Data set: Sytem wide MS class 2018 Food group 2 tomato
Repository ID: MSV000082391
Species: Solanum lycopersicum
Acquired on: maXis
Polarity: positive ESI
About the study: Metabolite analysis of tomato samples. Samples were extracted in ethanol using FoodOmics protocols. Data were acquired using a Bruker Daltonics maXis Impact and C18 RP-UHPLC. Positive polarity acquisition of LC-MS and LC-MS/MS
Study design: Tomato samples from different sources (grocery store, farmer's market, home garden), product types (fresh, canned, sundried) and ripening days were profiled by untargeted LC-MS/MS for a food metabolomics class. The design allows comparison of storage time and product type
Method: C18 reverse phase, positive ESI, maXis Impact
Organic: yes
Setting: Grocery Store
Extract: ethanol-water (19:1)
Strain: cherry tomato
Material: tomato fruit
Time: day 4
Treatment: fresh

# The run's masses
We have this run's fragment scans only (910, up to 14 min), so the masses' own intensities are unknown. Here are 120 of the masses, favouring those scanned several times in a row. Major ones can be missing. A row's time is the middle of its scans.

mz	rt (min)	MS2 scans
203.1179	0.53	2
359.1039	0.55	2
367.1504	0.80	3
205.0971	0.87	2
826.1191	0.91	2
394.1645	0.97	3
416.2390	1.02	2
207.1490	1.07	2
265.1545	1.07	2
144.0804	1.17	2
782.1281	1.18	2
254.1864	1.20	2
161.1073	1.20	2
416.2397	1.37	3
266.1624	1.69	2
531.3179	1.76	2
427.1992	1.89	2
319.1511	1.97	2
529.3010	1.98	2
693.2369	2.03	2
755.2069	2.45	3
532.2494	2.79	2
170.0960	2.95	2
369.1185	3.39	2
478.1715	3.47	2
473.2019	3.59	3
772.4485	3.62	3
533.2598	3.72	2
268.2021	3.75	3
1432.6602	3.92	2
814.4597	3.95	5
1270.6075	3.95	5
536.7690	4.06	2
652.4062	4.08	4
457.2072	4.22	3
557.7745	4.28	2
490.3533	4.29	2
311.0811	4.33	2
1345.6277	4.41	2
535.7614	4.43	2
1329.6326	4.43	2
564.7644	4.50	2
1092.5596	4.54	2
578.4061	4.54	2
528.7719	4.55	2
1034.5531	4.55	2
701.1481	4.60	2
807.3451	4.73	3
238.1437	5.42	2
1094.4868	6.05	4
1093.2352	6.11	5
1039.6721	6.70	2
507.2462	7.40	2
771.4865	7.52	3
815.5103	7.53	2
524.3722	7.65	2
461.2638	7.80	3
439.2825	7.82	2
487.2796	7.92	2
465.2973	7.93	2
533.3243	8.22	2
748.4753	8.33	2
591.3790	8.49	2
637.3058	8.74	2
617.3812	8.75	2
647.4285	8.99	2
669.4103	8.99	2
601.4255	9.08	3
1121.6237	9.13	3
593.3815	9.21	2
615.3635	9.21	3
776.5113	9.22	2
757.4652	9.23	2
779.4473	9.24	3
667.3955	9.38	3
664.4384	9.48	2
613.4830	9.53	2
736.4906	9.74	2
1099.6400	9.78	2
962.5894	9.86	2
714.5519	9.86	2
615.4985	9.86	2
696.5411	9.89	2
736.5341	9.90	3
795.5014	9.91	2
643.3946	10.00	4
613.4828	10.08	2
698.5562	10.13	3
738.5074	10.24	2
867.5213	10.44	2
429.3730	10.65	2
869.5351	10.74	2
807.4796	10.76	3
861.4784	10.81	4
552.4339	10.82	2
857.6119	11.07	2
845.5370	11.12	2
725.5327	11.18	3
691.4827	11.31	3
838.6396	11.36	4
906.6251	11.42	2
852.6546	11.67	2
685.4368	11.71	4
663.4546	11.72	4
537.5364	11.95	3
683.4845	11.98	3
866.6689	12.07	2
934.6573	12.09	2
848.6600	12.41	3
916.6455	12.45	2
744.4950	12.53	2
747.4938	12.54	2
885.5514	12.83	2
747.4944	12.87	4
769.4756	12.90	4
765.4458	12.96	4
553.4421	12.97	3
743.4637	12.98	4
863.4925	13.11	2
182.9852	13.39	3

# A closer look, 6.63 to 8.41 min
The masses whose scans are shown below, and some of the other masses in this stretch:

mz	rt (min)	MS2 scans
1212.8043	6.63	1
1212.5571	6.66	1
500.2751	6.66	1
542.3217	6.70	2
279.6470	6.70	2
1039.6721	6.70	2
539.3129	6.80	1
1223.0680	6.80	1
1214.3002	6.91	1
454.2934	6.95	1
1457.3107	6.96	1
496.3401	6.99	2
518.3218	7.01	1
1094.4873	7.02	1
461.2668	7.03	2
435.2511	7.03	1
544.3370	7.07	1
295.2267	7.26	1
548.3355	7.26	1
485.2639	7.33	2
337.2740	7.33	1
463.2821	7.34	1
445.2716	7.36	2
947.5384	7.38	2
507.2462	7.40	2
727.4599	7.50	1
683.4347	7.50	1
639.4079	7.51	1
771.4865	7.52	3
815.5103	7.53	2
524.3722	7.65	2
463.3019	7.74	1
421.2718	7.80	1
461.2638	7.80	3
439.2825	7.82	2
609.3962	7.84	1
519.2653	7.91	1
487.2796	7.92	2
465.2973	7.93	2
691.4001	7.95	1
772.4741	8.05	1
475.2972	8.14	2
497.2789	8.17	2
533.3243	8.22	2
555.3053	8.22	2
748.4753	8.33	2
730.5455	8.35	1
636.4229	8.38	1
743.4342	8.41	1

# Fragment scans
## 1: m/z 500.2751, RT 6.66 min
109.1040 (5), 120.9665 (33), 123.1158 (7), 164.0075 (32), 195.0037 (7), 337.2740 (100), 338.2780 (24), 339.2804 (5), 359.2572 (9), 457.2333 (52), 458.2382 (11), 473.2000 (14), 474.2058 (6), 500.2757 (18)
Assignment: [M+Na]+ of LPE 18:2, C23H44NO7P. Confidence 0.91.
Peaks: 123.1158 C9H15+; 164.0075 C2H8NNaO4P+; 195.0037 C3H9NaO6P+; 337.2740 C21H37O3+ (loss of C2H7NNaO4P); 457.2333 C21H39NaO7P+ (loss of C2H5N); 500.2757 C23H44NNaO7P+ precursor

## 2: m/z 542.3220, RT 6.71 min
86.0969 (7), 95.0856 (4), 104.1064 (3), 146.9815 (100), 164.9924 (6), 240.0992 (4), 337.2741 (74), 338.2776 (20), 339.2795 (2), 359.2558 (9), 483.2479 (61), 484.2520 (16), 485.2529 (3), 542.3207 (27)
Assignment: C26H50NNaO7P+; most likely C26H50NO7P as [M+Na]+. No structure assigned. Confidence 1.00. Class: Glycerophospholipids.
Peaks: 86.0969 C5H12N+; 146.9815 C2H5NaO4P+; 164.9924 C2H7NaO5P+; 337.2741 C21H37O3+; 359.2558 C21H36NaO3+ (loss of C5H14NO4P); 483.2479 C23H41NaO7P+ (loss of C3H9N); 542.3207 C26H50NNaO7P+ precursor

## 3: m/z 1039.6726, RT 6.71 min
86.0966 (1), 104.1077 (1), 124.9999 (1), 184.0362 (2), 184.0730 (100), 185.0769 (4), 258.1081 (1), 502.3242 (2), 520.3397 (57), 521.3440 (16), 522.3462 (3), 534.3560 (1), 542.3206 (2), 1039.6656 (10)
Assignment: Appears at about the same time as scan 2, and together they fit one molecule, C26H50NO7P, as [M+Na]+ there and [2M+H]+ here. So this ion is probably C52H101N2O14P2+.
Peaks: 184.0730 C5H15NO4P+; 1039.6656 C52H101N2O14P2+ precursor

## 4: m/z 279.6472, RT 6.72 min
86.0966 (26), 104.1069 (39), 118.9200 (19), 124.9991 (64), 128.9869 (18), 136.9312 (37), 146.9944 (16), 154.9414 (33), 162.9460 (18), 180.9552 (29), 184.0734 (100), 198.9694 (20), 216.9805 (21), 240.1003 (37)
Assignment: Unknown.

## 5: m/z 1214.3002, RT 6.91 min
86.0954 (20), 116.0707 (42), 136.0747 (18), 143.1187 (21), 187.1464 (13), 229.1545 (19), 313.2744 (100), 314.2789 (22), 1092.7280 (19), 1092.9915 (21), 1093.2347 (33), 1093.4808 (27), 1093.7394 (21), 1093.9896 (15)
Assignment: Small ions: 116.0707 C5H10NO2+.

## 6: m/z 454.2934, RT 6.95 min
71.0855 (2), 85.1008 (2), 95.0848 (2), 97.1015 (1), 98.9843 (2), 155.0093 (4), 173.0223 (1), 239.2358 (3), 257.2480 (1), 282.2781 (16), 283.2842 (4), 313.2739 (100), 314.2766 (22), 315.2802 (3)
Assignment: Fragments are those of a lysophosphatidylethanolamine. Mass fits LPE 16:0, C21H44NO7P, as [M+H]+. Branching and the place of the chain on the backbone are not determined.
Peaks: 282.2781 C18H36NO+ (loss of C3H9O6P); 313.2739 C19H37O3+ (loss of C2H8NO4P)

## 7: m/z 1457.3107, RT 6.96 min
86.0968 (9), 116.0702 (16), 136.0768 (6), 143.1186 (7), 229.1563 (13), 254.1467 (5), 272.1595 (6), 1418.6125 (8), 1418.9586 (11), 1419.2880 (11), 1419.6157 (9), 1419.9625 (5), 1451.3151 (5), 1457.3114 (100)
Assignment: Small ions: 116.0702 C5H10NO2+, 86.0968 C5H12N+.

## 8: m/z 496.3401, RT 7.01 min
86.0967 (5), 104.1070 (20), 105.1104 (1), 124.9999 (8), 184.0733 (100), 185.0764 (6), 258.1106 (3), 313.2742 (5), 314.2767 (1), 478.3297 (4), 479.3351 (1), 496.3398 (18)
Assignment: lysophosphatidylcholine; LPC 16:0; C24H50NO7P; [M+H]+. Branching and the place of the chain on the backbone are not determined.
Peaks: 86.0967 C5H12N+; 104.1070 C5H14NO+; 124.9999 C2H6O4P+; 184.0733 C5H15NO4P+; 313.2742 C19H37O3+ (loss of C5H14NO4P); 478.3297 C24H49NO6P+ (loss of H2O); 496.3398 C24H51NO7P+ precursor

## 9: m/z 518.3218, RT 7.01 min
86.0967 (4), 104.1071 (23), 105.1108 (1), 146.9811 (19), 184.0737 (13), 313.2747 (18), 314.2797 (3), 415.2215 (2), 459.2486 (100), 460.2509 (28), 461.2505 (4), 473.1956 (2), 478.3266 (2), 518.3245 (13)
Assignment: Elutes with scan 8, and the two masses fit one molecule, C24H50NO7P, as [M+H]+ there and [M+Na]+ here. [M+Na]+ of C24H50NO7P. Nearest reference: LPC 16:0; the fit is partial. Branching and the place of the chain on the backbone are not determined. Belongs to lysophosphatidylcholine.
Peaks: 86.0967 C5H12N+; 104.1071 C5H14NO+; 146.9811 C2H5NaO4P+; 313.2747 C19H37O3+; 415.2215 C19H37NaO6P+ (loss of C5H13NO); 459.2486 C21H41NaO7P+ (loss of C3H9N); 518.3245 C24H50NNaO7P+ precursor

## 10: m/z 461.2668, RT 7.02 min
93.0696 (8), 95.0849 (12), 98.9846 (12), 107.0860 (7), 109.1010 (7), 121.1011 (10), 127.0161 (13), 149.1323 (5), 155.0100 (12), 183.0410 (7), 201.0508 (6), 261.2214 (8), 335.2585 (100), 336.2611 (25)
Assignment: C23H42O7P+; most likely C23H41O7P as [M+H]+. No structure assigned. Confidence 0.99. Class: Glycerophospholipids.
Possible structures for C23H41O7P [M+H]+ (probability): CCC=CCC=CCC=CCCCCCCCC(=O)OCC(O)COP(=O)(O)OCC: 44%; CCC=CCC=CCC=CCCCCCCCC(=O)OC(CO)COP(=O)(O)OCC (in silico): 4%; not listed: 52%
Peaks: 93.0696 C7H9+; 95.0849 C7H11+; 98.9846 H4O4P+; 107.0860 C8H11+; 109.1010 C8H13+; 121.1011 C9H13+; 127.0161 C2H8O4P+; 149.1323 C11H17+; 155.0100 C3H8O5P+; 183.0410 C5H12O5P+; 261.2214 C18H29O+; 335.2585 C21H35O3+ (loss of C2H7O4P)

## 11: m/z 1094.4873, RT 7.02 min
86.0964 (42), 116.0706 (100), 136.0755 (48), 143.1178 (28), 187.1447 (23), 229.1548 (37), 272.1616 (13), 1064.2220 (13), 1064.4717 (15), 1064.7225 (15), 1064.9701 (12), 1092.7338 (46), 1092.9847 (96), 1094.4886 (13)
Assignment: Small ions: 143.1178 C7H15N2O+, 136.0755 C8H10NO+, 116.0706 C5H10NO2+, 86.0964 C5H12N+.

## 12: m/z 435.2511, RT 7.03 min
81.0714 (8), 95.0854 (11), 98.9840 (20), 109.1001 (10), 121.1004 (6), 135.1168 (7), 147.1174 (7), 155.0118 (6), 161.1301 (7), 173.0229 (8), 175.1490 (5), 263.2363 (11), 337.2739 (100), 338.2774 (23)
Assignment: Tentatively the lipid LPA 18:2 (C21H39O7P, [M+H]+). Confidence 0.57.
Peaks: 95.0854 C7H11+; 98.9840 H4O4P+; 109.1001 C8H13+; 121.1004 C9H13+; 135.1168 C10H15+; 147.1174 C11H15+; 175.1490 C13H19+; 263.2363 C18H31O+ (loss of C3H9O6P); 337.2739 C21H37O3+ (loss of H3PO4)

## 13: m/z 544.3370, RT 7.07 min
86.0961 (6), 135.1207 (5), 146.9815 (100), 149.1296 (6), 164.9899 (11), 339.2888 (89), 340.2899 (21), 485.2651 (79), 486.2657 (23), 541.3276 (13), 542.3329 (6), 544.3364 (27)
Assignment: C26H52NNaO7P+; most likely C26H52NO7P as [M+Na]+. No structure assigned. Confidence 0.96. Class: Glycerophospholipids.
Peaks: 86.0961 C5H12N+; 146.9815 C2H5NaO4P+; 339.2888 C21H39O3+; 485.2651 C23H43NaO7P+ (loss of C3H9N)

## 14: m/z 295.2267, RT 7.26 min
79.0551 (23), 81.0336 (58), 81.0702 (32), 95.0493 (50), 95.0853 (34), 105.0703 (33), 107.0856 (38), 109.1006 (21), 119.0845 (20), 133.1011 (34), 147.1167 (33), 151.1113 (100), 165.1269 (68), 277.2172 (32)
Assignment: Tentatively the lipid FA 18:3;O (C18H30O3, [M+H]+). Confidence 0.70.
Peaks: 79.0551 C6H7+; 81.0336 C5H5O+; 81.0702 C6H9+; 95.0493 C6H7O+; 95.0853 C7H11+; 105.0703 C8H9+ (loss of C10H22O3); 107.0856 C8H11+ (loss of C10H20O3); 109.1006 C8H13+ (loss of C10H18O3); 119.0845 C9H11+ (loss of C9H20O3); 133.1011 C10H13+ (loss of C8H18O3); 147.1167 C11H15+ (loss of C7H16O3); 151.1113 C10H15O+ (loss of C8H16O2); 165.1269 C11H17O+ (loss of C7H14O2)

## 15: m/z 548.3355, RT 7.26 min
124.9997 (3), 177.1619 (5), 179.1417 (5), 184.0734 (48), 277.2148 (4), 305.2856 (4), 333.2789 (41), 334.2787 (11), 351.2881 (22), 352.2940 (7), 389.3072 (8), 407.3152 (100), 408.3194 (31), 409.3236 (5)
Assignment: The ion is C27H51NO8P+. Confidence 0.99. Class: Glycerophospholipids.
Peaks: 184.0734 C5H15NO4P+; 333.2789 C22H37O2+; 351.2881 C22H39O3+ (loss of C5H12NO5P); 407.3152 C25H43O4+ (loss of C2H8NO4P)

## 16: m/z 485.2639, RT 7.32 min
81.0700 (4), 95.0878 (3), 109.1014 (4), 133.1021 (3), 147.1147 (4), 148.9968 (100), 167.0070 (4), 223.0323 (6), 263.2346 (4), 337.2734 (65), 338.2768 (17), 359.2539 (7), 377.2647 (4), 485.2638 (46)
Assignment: [M+Na]+ of C23H43O7P; a weak lead is CCCCCC=CCC=CCCCCCCCC(=O)OCC(O)COP(=O)(O)OCC or something close to it. Confidence 0.52. Class: Glycerophospholipids.
Possible structures for C23H43O7P [M+Na]+ (probability): CCCCCC=CCC=CCCCCCCCC(=O)OCC(O)COP(=O)(O)OCC: 35%; CCCCCC=CCC=CCCCCCCCC(=O)OCC(O)COP(=O)(OC)OC (in silico): 7%; not listed: 58%
Peaks: 81.0700 C6H9+; 148.9968 C2H7NaO4P+; 263.2346 C16H32NaO+; 337.2734 C21H37O3+ (loss of C2H6NaO4P); 359.2539 C21H36NaO3+ (loss of C2H7O4P); 377.2647 C21H38NaO4+ (loss of C2H5O3P); 485.2638 C23H43NaO7P+ precursor

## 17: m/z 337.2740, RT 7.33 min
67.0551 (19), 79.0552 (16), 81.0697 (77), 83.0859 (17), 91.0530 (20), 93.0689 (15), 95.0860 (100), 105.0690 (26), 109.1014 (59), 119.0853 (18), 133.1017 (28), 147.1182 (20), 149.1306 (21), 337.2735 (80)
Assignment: Best ion formula, uncertain: C21H37O3+. This spectrum alone may not be enough to confirm it. Confidence 0.59.
Peaks: 67.0551 C5H7+; 81.0697 C6H9+; 83.0859 C6H11+; 93.0689 C7H9+; 95.0860 C7H11+; 105.0690 C8H9+; 109.1014 C8H13+; 119.0853 C9H11+; 133.1017 C10H13+; 337.2735 C21H37O3+ precursor

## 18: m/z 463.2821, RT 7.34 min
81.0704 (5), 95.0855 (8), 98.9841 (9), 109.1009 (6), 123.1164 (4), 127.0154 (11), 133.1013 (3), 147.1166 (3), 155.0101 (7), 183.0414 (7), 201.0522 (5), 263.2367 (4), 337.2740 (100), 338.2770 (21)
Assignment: Elutes with scan 16, and the two masses fit one molecule, C23H43O7P, as [M+Na]+ there and [M+H]+ here. [M+H]+ of C23H43O7P; a weak lead is CCCCCC=CCC=CCCCCCCCC(=O)OCC(O)COP(=O)(O)OCC or something close to it. Confidence 0.53. Class: Glycerophospholipids.
Possible structures for C23H43O7P [M+H]+ (probability): CCCCCC=CCC=CCCCCCCCC(=O)OCC(O)COP(=O)(O)OCC: 41%; CCCCCC=CCC=CCCCCCCCC(=O)OC(CO)COP(=O)(O)OCC (in silico): 5%; not listed: 54%
Peaks: 81.0704 C6H9+; 95.0855 C7H11+; 98.9841 H4O4P+; 109.1009 C8H13+; 123.1164 C9H15+; 127.0154 C2H8O4P+; 155.0101 C3H8O5P+; 183.0414 C5H12O5P+; 201.0522 C5H14O6P+; 263.2367 C18H31O+; 337.2740 C21H37O3+ (loss of C2H7O4P)

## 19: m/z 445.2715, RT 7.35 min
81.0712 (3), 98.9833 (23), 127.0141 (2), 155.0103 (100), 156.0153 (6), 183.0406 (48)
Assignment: The ion is C23H42O6P+. This ion alone may not settle the call. Confidence 0.96.
Peaks: 98.9833 H4O4P+; 155.0103 C3H8O5P+; 183.0406 C5H12O5P+

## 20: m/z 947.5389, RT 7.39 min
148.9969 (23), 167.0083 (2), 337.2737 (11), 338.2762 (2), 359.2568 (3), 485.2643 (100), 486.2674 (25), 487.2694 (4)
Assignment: Appears at about the same time as scan 16, and the two masses fit one molecule, C23H43O7P, as [M+Na]+ there and [2M+Na]+ here. The ion is then C46H86NaO14P2+.
Peaks: 148.9969 C2H7NaO4P+; 337.2737 C21H37O3+

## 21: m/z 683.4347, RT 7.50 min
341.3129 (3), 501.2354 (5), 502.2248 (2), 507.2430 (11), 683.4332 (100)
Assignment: Best ion formula, uncertain: C35H64NaO11+. This ion alone may not settle the call.

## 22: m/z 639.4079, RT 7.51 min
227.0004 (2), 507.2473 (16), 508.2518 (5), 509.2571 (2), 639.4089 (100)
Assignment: Best ion formula, uncertain: C33H60NaO10+. This ion alone may not settle the call.

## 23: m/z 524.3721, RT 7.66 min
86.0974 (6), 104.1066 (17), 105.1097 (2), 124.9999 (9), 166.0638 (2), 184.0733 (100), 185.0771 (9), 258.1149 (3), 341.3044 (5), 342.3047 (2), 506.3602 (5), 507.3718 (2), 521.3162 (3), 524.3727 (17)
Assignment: lysophosphatidylcholine; LPC 18:0; C26H54NO7P; [M+H]+.
Peaks: 104.1066 C5H14NO+; 124.9999 C2H6O4P+; 184.0733 C5H15NO4P+; 341.3044 C21H41O3+ (loss of C5H14NO4P); 506.3602 C26H53NO6P+ (loss of H2O); 524.3727 C26H55NO7P+ precursor

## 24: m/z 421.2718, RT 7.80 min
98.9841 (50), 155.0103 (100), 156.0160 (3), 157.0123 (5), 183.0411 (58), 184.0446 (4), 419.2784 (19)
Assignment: The ion is C21H42O6P+. This ion alone may not settle the call. Confidence 0.93.
Peaks: 98.9841 H4O4P+; 155.0103 C3H8O5P+; 183.0411 C5H12O5P+

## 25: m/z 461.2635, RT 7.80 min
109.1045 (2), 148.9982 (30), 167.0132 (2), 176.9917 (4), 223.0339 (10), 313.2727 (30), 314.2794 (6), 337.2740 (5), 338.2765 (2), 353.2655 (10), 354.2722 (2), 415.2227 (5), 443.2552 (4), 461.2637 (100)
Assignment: [M+Na]+ of C21H43O7P; a weak lead is CCCCCCCCCCCCCCCC(=O)OCC(O)COP(=O)(O)OCC or something close to it. Confidence 0.69. Class: Glycerophospholipids.
Peaks: 148.9982 C2H7NaO4P+; 176.9917 C3H7NaO5P+; 223.0339 C5H13NaO6P+; 313.2727 C19H37O3+ (loss of C2H6NaO4P); 353.2655 C19H38NaO4+ (loss of C2H5O3P); 415.2227 C19H37NaO6P+ (loss of C2H6O); 461.2637 C21H43NaO7P+ precursor

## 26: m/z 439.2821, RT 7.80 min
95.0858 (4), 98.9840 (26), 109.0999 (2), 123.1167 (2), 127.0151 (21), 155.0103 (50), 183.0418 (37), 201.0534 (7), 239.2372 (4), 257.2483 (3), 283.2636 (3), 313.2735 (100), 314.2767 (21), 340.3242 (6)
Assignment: Comes out with scan 25, and together they fit one molecule, C21H43O7P, as [M+Na]+ there and [M+H]+ here. [M+H]+ of C21H43O7P; a weak lead is CCCCCCCCCCCCCCCC(=O)OCC(O)COP(=O)(O)OCC or something close to it. Confidence 0.69. Class: Glycerophospholipids.
Peaks: 95.0858 C7H11+; 98.9840 H4O4P+; 127.0151 C2H8O4P+; 155.0103 C3H8O5P+; 183.0418 C5H12O5P+; 313.2735 C19H37O3+ (loss of C2H7O4P)

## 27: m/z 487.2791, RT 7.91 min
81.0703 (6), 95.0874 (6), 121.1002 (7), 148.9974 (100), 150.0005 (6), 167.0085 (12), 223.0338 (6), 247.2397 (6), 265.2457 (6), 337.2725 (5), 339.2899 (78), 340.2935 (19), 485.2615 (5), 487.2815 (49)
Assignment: C23H45NaO7P+; most likely C23H45O7P as [M+Na]+. No structure assigned. Confidence 0.94. Class: Glycerophospholipids.
Possible structures for C23H45O7P [M+Na]+ (probability): CCCCCCCCC=CCCCCCCCC(=O)OCC(O)COP(=O)(O)OCC: 45%; CCCCCCCCC=CCCCCCCCC(=O)OCC(O)COP(=O)(OC)OC: 25%; not listed: 30%
Peaks: 81.0703 C6H9+; 121.1002 C9H13+; 148.9974 C2H7NaO4P+; 167.0085 C2H9NaO5P+; 223.0338 C5H13NaO6P+; 337.2725 C21H37O3+; 339.2899 C21H39O3+ (loss of C2H6NaO4P); 487.2815 C23H45NaO7P+ precursor

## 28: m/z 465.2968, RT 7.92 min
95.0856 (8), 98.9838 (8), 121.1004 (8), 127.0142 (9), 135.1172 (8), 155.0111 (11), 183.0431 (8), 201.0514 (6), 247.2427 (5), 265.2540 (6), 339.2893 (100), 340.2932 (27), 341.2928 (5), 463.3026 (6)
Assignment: Elutes with scan 27, and together they fit one molecule, C23H45O7P, as [M+Na]+ there and [M+H]+ here. So this ion is probably C23H46O7P+.
Possible structures for C23H45O7P [M+H]+ (probability): CCCCCCCCC=CCCCCCCCC(=O)OCC(O)COP(=O)(O)OCC: 48%; CCCCCCCCC=CCCCCCCCC(=O)OCC(O)COP(=O)(OC)OC: 19%; not listed: 33%
Peaks: 95.0856 C7H11+; 98.9838 H4O4P+; 121.1004 C9H13+; 135.1172 C10H15+; 155.0111 C3H8O5P+; 201.0514 C5H14O6P+; 247.2427 C18H31+; 339.2893 C21H39O3+ (loss of C2H7O4P)

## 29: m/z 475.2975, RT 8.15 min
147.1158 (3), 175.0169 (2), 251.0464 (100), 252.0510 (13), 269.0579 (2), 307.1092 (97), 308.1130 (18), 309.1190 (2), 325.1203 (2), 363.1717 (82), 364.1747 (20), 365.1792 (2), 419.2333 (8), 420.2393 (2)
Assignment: C28H44O4P+; most likely C28H43O4P as [M+H]+. No structure assigned. Confidence 0.90. Class: Organic phosphoric acids and derivatives.
Peaks: 251.0464 C12H12O4P+; 307.1092 C16H20O4P+ (loss of C12H24); 363.1717 C20H28O4P+ (loss of C8H16); 419.2333 C24H36O4P+ (loss of C4H8)

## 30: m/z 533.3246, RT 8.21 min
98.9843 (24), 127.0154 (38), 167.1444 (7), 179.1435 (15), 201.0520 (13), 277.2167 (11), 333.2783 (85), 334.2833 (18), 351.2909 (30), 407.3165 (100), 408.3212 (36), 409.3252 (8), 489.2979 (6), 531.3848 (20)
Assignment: C27H50O8P+; most likely C27H49O8P as [M+H]+. No structure assigned. Confidence 0.84. Class: Glycerophospholipids. This ion alone may not settle the call.
Peaks: 98.9843 H4O4P+; 127.0154 C2H8O4P+; 179.1435 C12H19O+; 201.0520 C5H14O6P+; 277.2167 C18H29O2+; 333.2783 C22H37O2+; 407.3165 C25H43O4+ (loss of C2H7O4P); 489.2979 C25H46O7P+ (loss of C2H4O)

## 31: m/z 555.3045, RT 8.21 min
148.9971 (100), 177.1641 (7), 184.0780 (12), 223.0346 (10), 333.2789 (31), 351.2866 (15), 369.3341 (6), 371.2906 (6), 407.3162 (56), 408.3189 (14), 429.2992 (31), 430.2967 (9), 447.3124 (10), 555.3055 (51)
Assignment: Elutes with scan 30, and together they fit one molecule, C27H49O8P, as [M+H]+ there and [M+Na]+ here. The ion is then C27H49NaO8P+.
Peaks: 148.9971 C2H7NaO4P+; 177.1641 C13H21+; 223.0346 C5H13NaO6P+; 333.2789 C22H37O2+; 351.2866 C20H40NaO3+; 371.2906 C23H40NaO2+ (loss of C4H9O6P); 407.3162 C25H43O4+ (loss of C2H6NaO4P); 555.3055 C27H49NaO8P+ precursor

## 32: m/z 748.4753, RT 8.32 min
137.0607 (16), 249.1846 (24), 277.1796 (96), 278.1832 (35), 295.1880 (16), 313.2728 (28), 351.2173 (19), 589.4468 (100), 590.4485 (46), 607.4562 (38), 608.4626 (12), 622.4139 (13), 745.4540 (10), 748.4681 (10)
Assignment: Best ion formula, uncertain: C38H71NO11P+.
Peaks: 249.1846 C16H25O2+; 277.1796 C17H25O3+; 313.2728 C19H37O3+; 351.2173 C20H31O5+; 589.4468 C36H61O6+; 607.4562 C36H63O7+ (loss of C2H8NO4P); 748.4681 C38H71NO11P+ precursor

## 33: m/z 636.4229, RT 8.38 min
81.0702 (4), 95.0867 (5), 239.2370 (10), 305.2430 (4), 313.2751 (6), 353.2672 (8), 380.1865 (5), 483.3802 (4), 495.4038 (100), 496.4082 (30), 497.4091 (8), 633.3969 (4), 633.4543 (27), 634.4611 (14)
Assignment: The ion is C32H63NO9P+. Confidence 0.94. Class: Glycerophospholipids.
Peaks: 81.0702 C6H9+; 239.2370 C16H31O+; 353.2672 C21H37O4+; 483.3802 C25H56O6P+ (loss of C7H7NO3); 495.4038 C30H55O5+ (loss of C2H8NO4P)

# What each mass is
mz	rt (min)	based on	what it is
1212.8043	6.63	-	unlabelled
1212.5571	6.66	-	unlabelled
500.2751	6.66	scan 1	LPE 18:2, C23H44NO7P [M+Na]+
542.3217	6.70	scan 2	probably C26H50NO7P [M+Na]+
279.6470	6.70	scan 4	unlabelled
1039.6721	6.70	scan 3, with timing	probably [2M+H]+ of the molecule that gives 542.3217 (C26H50NO7P)
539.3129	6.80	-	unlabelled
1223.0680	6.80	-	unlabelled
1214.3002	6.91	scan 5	unlabelled
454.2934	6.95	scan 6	LPE 16:0, C21H44NO7P [M+H]+
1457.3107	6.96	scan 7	unlabelled
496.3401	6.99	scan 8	LPC 16:0, C24H50NO7P [M+H]+
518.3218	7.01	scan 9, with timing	probably [M+Na]+ of the molecule that gives 496.3401 (LPC 16:0)
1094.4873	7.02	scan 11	unlabelled
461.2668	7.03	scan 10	probably C23H41O7P [M+H]+
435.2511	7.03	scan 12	tentatively LPA 18:2, C21H39O7P [M+H]+
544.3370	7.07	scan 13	probably C26H52NO7P [M+Na]+
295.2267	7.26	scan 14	tentatively FA 18:3;O, C18H30O3 [M+H]+
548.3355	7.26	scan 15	C27H51NO8P+
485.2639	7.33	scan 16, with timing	probably [M+Na]+ of the molecule that gives 463.2821 (tentatively CCCCCC=CCC=CCCCCCCCC(=O)OCC(O)COP(=O)(O)OCC or an isomer)
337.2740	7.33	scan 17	tentatively C21H37O3+
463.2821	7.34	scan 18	tentatively CCCCCC=CCC=CCCCCCCCC(=O)OCC(O)COP(=O)(O)OCC or an isomer, C23H43O7P [M+H]+
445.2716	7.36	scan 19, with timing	probably [M+H-H2O]+ of the molecule that gives 463.2821 (tentatively CCCCCC=CCC=CCCCCCCCC(=O)OCC(O)COP(=O)(O)OCC or an isomer)
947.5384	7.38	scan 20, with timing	probably [2M+Na]+ of the molecule that gives 463.2821 (tentatively CCCCCC=CCC=CCCCCCCCC(=O)OCC(O)COP(=O)(O)OCC or an isomer)
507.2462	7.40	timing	probably [M+2Na-H]+ of the molecule that gives 463.2821 (tentatively CCCCCC=CCC=CCCCCCCCC(=O)OCC(O)COP(=O)(O)OCC or an isomer)
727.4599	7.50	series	probably an ethoxylated polymer, one of a series 44.026 Da apart in neutral mass
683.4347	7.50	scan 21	tentatively C35H64NaO11+, in a PEG-type series, so probably a contaminant
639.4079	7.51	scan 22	tentatively C33H60NaO10+, in a PEG-type series, so probably a contaminant
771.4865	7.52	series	probably an ethoxylated polymer, one of a series 44.026 Da apart in neutral mass
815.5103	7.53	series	probably an ethoxylated polymer, one of a series 44.026 Da apart in neutral mass
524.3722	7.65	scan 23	LPC 18:0, C26H54NO7P [M+H]+
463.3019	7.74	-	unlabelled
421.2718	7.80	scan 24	probably C21H42O6P+
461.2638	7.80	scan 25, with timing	probably [M+Na]+ of the molecule that gives 439.2825 (tentatively CCCCCCCCCCCCCCCC(=O)OCC(O)COP(=O)(O)OCC or an isomer)
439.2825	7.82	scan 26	tentatively CCCCCCCCCCCCCCCC(=O)OCC(O)COP(=O)(O)OCC or an isomer, C21H43O7P [M+H]+
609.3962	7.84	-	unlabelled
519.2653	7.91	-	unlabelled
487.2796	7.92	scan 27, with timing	probably [M+Na]+ of the molecule that gives 465.2973 (C23H45O7P)
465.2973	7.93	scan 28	probably C23H45O7P [M+H]+
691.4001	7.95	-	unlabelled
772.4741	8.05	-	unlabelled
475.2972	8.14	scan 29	probably C28H43O4P [M+H]+
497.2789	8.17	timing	probably [M+Na]+ of the molecule that gives 475.2972 (C28H43O4P)
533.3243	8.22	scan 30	probably C27H49O8P [M+H]+
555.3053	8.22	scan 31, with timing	probably [M+Na]+ of the molecule that gives 533.3243 (C27H49O8P)
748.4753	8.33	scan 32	tentatively C38H71NO11P+
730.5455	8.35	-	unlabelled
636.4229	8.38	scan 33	C32H63NO9P+
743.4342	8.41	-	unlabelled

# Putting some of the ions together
- At 6.70 min, 2 masses probably come from one molecule, C26H50NO7P: 542.3217 [M+Na]+ and 1039.6721 [2M+H]+.
- At 6.99 min, 2 masses probably come from one molecule, LPC 16:0 (C24H50NO7P): 496.3401 [M+H]+ and 518.3218 [M+Na]+.
- At 7.34 min, 5 masses probably come from one molecule, tentatively CCCCCC=CCC=CCCCCCCCC(=O)OCC(O)COP(=O)(O)OCC or an isomer (C23H43O7P): 463.2821 [M+H]+, 485.2639 [M+Na]+, 445.2716 [M+H-H2O]+, 507.2462 [M+2Na-H]+ and 947.5384 [2M+Na]+.
- At 7.82 min, 2 masses probably come from one molecule, tentatively CCCCCCCCCCCCCCCC(=O)OCC(O)COP(=O)(O)OCC or an isomer (C21H43O7P): 439.2825 [M+H]+ and 461.2638 [M+Na]+.
- At 7.93 min, 2 masses probably come from one molecule, C23H45O7P: 465.2973 [M+H]+ and 487.2796 [M+Na]+.
- At 8.14 min, 2 masses probably come from one molecule, C28H43O4P: 475.2972 [M+H]+ and 497.2789 [M+Na]+.
- At 8.22 min, 2 masses probably come from one molecule, C27H49O8P: 533.3243 [M+H]+ and 555.3053 [M+Na]+.